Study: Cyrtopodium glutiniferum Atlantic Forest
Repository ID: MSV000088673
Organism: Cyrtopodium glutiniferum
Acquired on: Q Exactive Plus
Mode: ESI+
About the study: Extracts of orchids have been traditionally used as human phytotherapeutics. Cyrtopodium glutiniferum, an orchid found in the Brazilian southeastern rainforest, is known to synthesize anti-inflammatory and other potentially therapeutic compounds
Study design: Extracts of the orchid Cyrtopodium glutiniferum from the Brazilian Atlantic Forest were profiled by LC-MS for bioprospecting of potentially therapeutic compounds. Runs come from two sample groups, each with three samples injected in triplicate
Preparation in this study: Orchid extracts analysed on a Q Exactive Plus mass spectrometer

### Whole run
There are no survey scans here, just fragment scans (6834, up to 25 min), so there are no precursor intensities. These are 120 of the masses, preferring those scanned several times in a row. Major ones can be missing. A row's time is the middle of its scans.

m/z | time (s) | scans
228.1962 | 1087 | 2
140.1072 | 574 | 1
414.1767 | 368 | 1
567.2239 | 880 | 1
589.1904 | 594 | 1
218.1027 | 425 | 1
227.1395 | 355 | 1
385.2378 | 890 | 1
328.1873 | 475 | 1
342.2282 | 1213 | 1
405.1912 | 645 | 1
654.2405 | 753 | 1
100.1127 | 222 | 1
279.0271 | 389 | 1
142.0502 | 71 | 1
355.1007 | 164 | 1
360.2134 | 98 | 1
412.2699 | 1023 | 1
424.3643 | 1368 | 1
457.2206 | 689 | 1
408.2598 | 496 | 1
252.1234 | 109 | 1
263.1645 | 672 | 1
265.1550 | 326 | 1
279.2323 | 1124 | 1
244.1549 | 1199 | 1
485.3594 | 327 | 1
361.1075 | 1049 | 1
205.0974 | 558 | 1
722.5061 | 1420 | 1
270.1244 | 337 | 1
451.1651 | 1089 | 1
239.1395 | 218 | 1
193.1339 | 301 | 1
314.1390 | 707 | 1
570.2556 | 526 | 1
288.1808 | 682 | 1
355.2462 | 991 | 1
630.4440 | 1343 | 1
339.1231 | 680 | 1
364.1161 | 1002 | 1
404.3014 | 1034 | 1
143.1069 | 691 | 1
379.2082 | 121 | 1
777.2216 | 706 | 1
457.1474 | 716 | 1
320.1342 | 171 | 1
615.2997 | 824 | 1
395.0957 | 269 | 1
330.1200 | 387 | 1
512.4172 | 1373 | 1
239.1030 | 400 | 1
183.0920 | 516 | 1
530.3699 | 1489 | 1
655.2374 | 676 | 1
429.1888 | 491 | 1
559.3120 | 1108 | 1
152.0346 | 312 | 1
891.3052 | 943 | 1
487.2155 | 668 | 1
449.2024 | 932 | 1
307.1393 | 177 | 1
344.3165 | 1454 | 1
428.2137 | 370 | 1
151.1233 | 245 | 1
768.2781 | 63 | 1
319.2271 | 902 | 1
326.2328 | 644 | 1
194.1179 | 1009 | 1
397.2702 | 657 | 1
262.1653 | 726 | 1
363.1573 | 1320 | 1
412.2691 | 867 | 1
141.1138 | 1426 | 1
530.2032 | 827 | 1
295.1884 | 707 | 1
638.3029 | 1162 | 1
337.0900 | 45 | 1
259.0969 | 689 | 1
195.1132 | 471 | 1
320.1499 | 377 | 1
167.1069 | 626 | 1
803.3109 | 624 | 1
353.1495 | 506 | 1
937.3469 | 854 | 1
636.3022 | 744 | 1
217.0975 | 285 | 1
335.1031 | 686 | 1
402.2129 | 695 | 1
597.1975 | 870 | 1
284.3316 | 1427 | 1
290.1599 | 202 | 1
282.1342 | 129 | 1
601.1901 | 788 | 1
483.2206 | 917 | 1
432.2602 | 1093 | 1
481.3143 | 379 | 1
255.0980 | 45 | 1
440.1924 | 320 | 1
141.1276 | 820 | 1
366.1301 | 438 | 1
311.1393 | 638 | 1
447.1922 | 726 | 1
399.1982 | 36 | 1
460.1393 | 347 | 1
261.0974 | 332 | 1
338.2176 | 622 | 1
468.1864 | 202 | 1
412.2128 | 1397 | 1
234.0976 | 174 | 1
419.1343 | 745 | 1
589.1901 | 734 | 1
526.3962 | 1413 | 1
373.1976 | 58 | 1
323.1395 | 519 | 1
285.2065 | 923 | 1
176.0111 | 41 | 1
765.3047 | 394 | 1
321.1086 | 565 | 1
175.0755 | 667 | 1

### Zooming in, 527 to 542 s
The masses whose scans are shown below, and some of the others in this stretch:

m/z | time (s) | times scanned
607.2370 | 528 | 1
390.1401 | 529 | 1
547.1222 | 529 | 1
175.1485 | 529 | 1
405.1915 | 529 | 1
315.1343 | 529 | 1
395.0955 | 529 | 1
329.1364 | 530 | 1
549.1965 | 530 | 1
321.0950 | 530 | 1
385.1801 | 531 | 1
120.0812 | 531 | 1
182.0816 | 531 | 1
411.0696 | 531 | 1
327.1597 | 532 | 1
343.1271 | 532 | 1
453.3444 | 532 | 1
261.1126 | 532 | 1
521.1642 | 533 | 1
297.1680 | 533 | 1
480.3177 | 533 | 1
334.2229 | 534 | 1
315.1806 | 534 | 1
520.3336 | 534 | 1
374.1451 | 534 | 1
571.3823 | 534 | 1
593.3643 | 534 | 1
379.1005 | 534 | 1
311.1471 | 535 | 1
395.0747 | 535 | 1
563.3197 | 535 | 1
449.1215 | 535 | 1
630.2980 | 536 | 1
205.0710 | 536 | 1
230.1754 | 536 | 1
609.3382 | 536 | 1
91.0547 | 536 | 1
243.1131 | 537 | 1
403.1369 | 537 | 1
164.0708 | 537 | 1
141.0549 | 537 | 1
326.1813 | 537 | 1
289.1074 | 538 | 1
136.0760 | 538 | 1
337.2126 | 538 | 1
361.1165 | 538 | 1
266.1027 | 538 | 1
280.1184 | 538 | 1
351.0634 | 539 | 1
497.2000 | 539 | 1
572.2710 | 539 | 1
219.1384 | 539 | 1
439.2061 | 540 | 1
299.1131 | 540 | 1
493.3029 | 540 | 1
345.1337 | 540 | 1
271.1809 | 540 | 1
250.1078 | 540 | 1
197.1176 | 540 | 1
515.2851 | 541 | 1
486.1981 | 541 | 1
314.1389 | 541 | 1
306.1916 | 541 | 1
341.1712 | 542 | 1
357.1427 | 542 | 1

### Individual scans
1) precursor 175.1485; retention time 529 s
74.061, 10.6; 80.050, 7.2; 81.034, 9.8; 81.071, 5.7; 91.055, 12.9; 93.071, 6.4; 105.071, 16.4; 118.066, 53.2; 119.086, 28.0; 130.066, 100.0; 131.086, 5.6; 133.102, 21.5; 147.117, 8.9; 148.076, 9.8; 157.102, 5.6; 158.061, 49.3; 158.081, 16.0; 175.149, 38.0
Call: Best ion formula, uncertain: C13H19+. The call may need more than this one scan. Much of the strong signal is not assigned to this ion.

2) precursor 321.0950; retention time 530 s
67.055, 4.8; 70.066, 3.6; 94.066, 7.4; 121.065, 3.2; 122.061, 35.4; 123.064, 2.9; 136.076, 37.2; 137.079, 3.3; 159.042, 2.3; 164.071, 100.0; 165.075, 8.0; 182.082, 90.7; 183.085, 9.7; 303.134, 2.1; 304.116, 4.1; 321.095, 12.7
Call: Composition C14H18NaO7+; not identified further. Another ion of the same compound would help confirm this. Much of the strong signal is not assigned to this ion.

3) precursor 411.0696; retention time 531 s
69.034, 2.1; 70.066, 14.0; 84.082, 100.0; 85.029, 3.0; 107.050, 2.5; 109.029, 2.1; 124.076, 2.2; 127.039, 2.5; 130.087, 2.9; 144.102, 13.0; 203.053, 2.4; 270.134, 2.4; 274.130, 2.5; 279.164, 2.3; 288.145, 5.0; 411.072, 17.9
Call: By mass alone: 144.102 C7H14NO2+, 84.082 C5H10N+, 70.066 C4H8N+. Often a marker: 84.082 (lysine or pipecolate immonium); isomers are possible.

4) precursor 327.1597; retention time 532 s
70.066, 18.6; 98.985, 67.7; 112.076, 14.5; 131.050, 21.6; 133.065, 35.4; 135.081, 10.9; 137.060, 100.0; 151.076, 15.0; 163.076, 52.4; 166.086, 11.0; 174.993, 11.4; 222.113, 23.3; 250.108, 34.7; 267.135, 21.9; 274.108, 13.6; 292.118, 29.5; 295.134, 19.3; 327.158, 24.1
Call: Mass differences fit CH4O to 295.134. By mass alone: 135.081 C9H11O+, 112.076 C6H10NO+, 70.066 C4H8N+. Often a marker: 70.066 (proline immonium); isomers are possible.

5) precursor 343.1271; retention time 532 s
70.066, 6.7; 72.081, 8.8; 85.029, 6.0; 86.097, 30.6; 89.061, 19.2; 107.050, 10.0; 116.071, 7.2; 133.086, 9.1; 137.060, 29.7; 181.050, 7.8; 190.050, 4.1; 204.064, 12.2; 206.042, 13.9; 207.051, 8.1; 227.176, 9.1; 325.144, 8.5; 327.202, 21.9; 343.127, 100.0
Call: Best ion formula, uncertain: C16H20N2NaO5+. Another ion of the same compound would help confirm this.

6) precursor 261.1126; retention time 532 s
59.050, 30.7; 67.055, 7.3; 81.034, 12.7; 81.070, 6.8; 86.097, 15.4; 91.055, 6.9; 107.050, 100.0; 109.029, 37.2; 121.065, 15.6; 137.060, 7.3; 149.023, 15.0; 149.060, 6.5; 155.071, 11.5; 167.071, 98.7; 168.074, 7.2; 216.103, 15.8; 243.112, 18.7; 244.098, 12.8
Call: By mass alone: 121.065 C8H9O+, 109.029 C6H5O2+, 107.050 C7H7O+, 86.097 C5H12N+, 81.034 C5H5O+. Often a marker: 86.097 (leucine or isoleucine immonium); isomers are possible.

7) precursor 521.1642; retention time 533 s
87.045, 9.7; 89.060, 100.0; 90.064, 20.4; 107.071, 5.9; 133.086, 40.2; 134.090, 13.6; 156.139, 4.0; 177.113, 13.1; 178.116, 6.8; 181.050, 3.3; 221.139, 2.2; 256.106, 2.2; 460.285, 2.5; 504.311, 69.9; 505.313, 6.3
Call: By mass alone: 133.086 C6H13O3+, 107.071 C4H11O3+, 89.060 C4H9O2+, 87.045 C4H7O2+. Often a marker: 133.086 (polyethylene glycol unit), 89.060 (polyethylene glycol unit); isomers are possible.

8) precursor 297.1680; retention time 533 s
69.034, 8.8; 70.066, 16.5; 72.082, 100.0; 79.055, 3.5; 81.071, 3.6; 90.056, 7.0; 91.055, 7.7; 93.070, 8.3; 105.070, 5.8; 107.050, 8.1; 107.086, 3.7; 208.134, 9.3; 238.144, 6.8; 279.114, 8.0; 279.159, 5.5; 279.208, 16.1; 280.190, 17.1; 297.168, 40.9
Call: By mass alone: 93.070 C7H9+, 91.055 C7H7+, 90.056 C3H8NO2+, 72.082 C4H10N+, 69.034 C4H5O+.

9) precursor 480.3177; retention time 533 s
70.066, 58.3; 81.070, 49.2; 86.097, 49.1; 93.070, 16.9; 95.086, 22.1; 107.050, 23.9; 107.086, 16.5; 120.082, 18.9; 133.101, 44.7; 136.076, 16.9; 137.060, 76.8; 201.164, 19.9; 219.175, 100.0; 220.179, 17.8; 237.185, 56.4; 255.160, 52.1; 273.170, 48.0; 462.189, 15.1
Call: Peaks explained: 219.175 C15H23O+, 137.060 C8H9O2+. Best ion formula, uncertain: C23H46NO9+.

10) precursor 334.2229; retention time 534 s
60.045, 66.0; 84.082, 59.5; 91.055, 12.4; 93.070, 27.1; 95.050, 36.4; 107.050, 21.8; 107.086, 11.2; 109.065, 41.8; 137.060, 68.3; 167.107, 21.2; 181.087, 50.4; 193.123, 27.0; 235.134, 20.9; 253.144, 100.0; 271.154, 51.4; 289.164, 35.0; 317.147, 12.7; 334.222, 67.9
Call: Fragment formulas: 253.144 C14H21O4+, 137.060 C8H9O2+. Best ion formula, uncertain: C16H32NO6+.

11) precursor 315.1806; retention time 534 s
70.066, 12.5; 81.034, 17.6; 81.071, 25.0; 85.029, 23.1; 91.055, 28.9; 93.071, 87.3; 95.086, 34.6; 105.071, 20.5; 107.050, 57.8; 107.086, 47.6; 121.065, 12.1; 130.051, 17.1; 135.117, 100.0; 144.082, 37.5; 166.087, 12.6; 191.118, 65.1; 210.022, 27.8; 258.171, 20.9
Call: Mass differences fit C6H12O6 to 135.117. By mass alone: 144.082 C10H10N+, 135.117 C10H15+, 107.086 C8H11+, 107.050 C7H7O+, 93.071 C7H9+.

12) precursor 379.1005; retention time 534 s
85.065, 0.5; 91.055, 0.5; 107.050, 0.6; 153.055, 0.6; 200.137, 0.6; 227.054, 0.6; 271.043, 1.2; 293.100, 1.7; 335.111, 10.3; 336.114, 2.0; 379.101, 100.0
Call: Assigned ions: 335.111 C15H20NaO7+, 293.100 C13H18NaO6+, 271.043 C9H12NaO8+. Tentatively O=C(O)CC(=O)OCC1OC(OCc2ccccc2)C(O)C(O)C1O or a related isomer (C16H20O9, [M+Na]+).

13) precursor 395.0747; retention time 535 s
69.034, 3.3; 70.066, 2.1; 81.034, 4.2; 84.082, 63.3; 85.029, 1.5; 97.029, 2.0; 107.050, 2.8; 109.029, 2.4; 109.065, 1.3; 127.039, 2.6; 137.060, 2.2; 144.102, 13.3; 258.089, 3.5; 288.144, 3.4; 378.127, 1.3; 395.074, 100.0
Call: Appears at about the same time as scan 12, and the two masses fit one molecule, C16H20O9, as [M+Na]+ there and [M+K]+ here. Without that clue: By mass alone: 144.102 C7H14NO2+, 84.082 C5H10N+, 81.034 C5H5O+, 69.034 C4H5O+. Often a marker: 84.082 (lysine or pipecolate immonium); isomers are possible.

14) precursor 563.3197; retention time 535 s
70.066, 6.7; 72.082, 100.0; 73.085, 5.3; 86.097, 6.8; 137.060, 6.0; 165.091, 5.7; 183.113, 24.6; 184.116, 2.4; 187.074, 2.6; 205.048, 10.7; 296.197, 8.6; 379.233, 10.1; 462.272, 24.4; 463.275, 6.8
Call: By mass alone: 86.097 C5H12N+, 72.082 C4H10N+, 70.066 C4H8N+.

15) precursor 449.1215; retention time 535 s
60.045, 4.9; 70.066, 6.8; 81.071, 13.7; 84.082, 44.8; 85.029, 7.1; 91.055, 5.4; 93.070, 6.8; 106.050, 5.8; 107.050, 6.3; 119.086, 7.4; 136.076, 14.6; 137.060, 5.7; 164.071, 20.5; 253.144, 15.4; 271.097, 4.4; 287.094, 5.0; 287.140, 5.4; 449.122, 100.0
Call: By mass alone: 119.086 C9H11+, 93.070 C7H9+, 85.029 C4H5O2+, 84.082 C5H10N+, 81.071 C6H9+. Often a marker: 84.082 (lysine or pipecolate immonium); isomers are possible.

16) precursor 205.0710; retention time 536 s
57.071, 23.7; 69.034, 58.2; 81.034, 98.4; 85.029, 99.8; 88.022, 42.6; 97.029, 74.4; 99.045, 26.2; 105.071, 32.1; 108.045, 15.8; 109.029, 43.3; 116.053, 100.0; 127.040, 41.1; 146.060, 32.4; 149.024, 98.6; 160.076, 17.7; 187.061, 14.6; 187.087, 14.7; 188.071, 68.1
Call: Peaks explained: 97.029 C5H5O2+, 85.029 C4H5O2+, 81.034 C5H5O+, 69.034 C4H5O+. Composition C8H13O6+; not identified further.

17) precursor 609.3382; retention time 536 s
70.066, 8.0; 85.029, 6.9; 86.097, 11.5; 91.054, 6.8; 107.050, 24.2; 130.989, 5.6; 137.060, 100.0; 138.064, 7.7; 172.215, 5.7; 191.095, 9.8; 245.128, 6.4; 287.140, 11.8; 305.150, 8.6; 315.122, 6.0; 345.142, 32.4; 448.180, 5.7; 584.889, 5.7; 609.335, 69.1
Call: By mass alone: 107.050 C7H7O+, 91.054 C7H7+, 86.097 C5H12N+, 85.029 C4H5O2+, 70.066 C4H8N+.

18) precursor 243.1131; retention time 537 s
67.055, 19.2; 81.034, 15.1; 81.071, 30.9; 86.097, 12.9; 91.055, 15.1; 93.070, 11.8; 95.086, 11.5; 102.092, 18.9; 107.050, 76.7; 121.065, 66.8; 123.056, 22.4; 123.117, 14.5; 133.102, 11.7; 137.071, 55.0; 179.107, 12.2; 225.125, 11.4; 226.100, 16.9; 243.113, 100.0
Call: Best ion formula, uncertain: C14H15N2O2+.

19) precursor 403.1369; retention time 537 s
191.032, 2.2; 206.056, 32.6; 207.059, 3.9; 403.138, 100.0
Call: Tentatively COc1cc(C(O)C(CO)Oc2c(OC)cc(CO)cc2OC)ccc1O or a related isomer (C19H24O8, [M+Na]+). Class: Dibenzylbutane lignans.
Possible structures for C19H24O8 [M+Na]+ (probability):
- COc1cc(C(O)C(CO)Oc2c(OC)cc(CO)cc2OC)ccc1O 48%
- something else 52%

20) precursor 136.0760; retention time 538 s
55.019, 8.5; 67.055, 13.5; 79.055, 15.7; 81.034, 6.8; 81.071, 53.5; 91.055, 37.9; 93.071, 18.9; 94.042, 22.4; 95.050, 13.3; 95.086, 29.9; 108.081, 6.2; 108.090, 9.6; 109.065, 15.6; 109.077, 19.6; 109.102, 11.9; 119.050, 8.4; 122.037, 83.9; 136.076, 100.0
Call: Fragments: 93.071 C7H9+, 91.055 C7H7+, 81.071 C6H9+, 79.055 C6H7+. Composition C8H10NO+; not identified further.

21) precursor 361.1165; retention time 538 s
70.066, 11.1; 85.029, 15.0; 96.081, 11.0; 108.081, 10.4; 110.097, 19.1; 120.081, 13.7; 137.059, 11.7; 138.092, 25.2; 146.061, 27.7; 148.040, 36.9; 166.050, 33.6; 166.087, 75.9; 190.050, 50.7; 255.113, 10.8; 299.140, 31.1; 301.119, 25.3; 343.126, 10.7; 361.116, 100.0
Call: By mass alone: 166.050 C8H8NO3+, 148.040 C8H6NO2+, 138.092 C8H12NO+, 110.097 C7H12N+, 85.029 C4H5O2+.

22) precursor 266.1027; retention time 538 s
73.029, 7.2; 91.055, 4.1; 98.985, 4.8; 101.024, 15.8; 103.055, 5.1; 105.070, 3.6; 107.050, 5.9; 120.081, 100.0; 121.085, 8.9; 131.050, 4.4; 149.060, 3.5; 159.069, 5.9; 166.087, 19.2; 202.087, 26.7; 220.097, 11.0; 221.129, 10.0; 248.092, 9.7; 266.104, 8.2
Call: Assigned product ions: 202.087 C12H12NO2+, 166.087 C9H12NO2+, 120.081 C8H10N+, 101.024 C4H5O3+. [M+H]+ of C13H15NO5, probably N-succinyl-phenylalanine, O=C(O)CCC(=O)NC(Cc1ccccc1)C(=O)O. Class: Carboxylic acids and derivatives.
Possible structures for C13H15NO5 [M+H]+ (probability):
- N-succinyl-phenylalanine, O=C(O)CCC(=O)NC(Cc1ccccc1)C(=O)O 72%
- something else 28%

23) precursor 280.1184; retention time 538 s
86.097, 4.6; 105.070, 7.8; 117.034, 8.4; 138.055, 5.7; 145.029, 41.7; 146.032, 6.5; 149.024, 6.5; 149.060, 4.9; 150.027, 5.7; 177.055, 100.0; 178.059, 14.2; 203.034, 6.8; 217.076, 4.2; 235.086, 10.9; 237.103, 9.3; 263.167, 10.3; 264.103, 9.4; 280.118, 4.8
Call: Fragment formulas: 177.055 C10H9O3+, 145.029 C9H5O2+, 117.034 C8H5O+, 105.070 C8H9+. Best ion formula, uncertain: C14H18NO5+.

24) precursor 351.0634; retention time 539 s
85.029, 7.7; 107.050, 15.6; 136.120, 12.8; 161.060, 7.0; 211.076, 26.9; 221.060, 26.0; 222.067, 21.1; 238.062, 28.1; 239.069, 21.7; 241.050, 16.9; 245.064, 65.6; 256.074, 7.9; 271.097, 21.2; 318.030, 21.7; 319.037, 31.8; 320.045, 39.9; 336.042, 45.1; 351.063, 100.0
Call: By mass alone: 107.050 C7H7O+, 85.029 C4H5O2+.

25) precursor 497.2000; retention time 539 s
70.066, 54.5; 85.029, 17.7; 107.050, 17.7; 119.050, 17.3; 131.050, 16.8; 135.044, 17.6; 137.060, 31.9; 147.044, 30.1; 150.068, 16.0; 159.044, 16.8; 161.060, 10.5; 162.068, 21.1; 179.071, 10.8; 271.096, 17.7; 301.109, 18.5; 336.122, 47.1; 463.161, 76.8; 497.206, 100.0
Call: By mass alone: 107.050 C7H7O+, 85.029 C4H5O2+.

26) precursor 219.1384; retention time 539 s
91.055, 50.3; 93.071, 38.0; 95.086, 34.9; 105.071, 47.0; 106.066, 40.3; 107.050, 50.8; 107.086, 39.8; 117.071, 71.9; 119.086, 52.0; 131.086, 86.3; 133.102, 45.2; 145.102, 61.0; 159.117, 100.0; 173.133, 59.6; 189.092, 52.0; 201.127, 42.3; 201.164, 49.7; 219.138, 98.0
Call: Mass differences fit CH2O2 to 173.133, C2H4O2 to 159.117. By mass alone: 173.133 C13H17+, 159.117 C12H15+, 145.102 C11H13+, 131.086 C10H11+, 117.071 C9H9+.

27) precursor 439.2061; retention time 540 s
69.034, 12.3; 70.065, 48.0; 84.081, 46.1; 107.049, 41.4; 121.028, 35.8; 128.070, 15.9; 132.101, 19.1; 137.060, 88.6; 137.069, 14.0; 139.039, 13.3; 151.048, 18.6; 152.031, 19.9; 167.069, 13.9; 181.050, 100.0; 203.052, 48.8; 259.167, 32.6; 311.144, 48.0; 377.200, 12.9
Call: By mass alone: 84.081 C5H10N+, 70.065 C4H8N+, 69.034 C4H5O+. Often a marker: 84.081 (lysine or pipecolate immonium), 70.065 (proline immonium); isomers are possible.

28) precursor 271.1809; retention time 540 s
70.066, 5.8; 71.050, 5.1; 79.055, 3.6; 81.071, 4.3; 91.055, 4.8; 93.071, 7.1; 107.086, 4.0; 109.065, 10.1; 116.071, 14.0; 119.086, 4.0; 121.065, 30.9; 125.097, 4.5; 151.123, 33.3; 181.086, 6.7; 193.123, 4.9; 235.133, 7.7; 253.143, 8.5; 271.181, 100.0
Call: By mass alone: 151.123 C9H15N2+, 121.065 C8H9O+, 109.065 C7H9O+, 93.071 C7H9+, 70.066 C4H8N+. Often a marker: 70.066 (proline immonium); isomers are possible.

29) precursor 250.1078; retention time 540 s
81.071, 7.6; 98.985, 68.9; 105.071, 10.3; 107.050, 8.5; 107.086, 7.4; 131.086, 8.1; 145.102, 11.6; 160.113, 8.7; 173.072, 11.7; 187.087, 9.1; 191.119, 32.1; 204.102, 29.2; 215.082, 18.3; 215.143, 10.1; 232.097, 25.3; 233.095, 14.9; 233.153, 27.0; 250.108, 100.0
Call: Mass differences fit H2O to 232.097, CH2O2 to 204.102. By mass alone: 160.113 C11H14N+, 145.102 C11H13+, 131.086 C10H11+, 107.050 C7H7O+, 105.071 C8H9+.

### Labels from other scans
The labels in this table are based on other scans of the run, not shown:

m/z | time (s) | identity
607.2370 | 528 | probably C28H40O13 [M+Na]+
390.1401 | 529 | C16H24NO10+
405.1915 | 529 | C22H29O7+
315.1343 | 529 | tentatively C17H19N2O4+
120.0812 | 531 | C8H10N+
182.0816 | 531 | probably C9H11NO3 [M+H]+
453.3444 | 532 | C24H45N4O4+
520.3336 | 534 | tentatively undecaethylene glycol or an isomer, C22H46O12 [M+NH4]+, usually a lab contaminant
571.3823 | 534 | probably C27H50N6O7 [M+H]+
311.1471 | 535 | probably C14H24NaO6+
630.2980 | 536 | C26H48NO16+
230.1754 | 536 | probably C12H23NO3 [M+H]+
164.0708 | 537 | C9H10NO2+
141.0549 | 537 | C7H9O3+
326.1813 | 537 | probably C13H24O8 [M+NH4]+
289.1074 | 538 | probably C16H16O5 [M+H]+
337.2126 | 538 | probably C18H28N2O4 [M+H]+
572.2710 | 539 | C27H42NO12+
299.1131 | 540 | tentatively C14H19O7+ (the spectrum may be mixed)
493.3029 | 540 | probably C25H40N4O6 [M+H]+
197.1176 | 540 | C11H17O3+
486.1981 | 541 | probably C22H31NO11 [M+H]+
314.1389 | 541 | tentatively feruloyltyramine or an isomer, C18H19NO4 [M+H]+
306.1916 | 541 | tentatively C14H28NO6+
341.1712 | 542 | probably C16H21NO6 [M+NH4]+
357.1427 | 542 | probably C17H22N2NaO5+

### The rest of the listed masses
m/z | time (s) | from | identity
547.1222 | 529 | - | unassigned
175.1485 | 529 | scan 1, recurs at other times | tentatively C13H19+ (the spectrum may be mixed) (perhaps background, or a peak's tail)
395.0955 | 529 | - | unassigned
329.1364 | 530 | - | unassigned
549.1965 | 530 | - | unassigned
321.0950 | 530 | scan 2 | probably C14H18NaO7+ (the spectrum may be mixed)
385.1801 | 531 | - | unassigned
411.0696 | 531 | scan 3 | unassigned
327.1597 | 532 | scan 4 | unassigned
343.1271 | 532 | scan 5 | tentatively C16H20N2NaO5+
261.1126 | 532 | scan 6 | unassigned
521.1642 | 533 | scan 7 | unassigned
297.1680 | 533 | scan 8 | unassigned
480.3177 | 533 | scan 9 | tentatively C23H46NO9+
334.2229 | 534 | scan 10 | tentatively C16H32NO6+
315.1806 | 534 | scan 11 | unassigned
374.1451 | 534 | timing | probably [M+NH4]+ of the molecule that gives 379.1005 (tentatively O=C(O)CC(=O)OCC1OC(OCc2ccccc2)C(O)C(O)C1O or an isomer)
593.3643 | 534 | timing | probably [M+Na]+ of the molecule that gives 571.3823 (C27H50N6O7)
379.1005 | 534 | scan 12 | tentatively O=C(O)CC(=O)OCC1OC(OCc2ccccc2)C(O)C(O)C1O or an isomer, C16H20O9 [M+Na]+
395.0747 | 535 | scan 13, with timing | probably [M+K]+ of the molecule that gives 379.1005 (tentatively O=C(O)CC(=O)OCC1OC(OCc2ccccc2)C(O)C(O)C1O or an isomer)
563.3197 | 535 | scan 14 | unassigned
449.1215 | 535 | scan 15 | unassigned
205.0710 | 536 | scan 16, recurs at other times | C8H13O6+ (perhaps background, or a peak's tail)
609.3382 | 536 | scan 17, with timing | probably [M+K]+ of the molecule that gives 571.3823 (C27H50N6O7)
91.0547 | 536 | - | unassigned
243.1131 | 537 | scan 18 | tentatively C14H15N2O2+
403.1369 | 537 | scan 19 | tentatively COc1cc(C(O)C(CO)Oc2c(OC)cc(CO)cc2OC)ccc1O or an isomer, C19H24O8 [M+Na]+
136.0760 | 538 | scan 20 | C8H10NO+
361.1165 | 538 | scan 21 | unassigned
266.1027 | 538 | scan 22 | likely N-succinyl-phenylalanine, C13H15NO5 [M+H]+
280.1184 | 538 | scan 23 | tentatively C14H18NO5+
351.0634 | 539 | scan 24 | unassigned
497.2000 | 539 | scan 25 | unassigned
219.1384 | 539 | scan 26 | unassigned
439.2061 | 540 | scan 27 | unassigned
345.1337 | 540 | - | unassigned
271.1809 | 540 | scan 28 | unassigned
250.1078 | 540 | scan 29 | unassigned
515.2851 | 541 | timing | probably [M+Na]+ of the molecule that gives 493.3029 (C25H40N4O6)

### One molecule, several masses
- At 534 s, 3 masses probably come from one molecule, C27H50N6O7: 571.3823 [M+H]+, 593.3643 [M+Na]+ and 609.3382 [M+K]+.
- At 534 s, 3 masses probably come from one molecule, tentatively O=C(O)CC(=O)OCC1OC(OCc2ccccc2)C(O)C(O)C1O or an isomer (C16H20O9): 379.1005 [M+Na]+, 374.1451 [M+NH4]+ and 395.0747 [M+K]+.
- At 540 s, 2 masses probably come from one molecule, C25H40N4O6: 493.3029 [M+H]+ and 515.2851 [M+Na]+.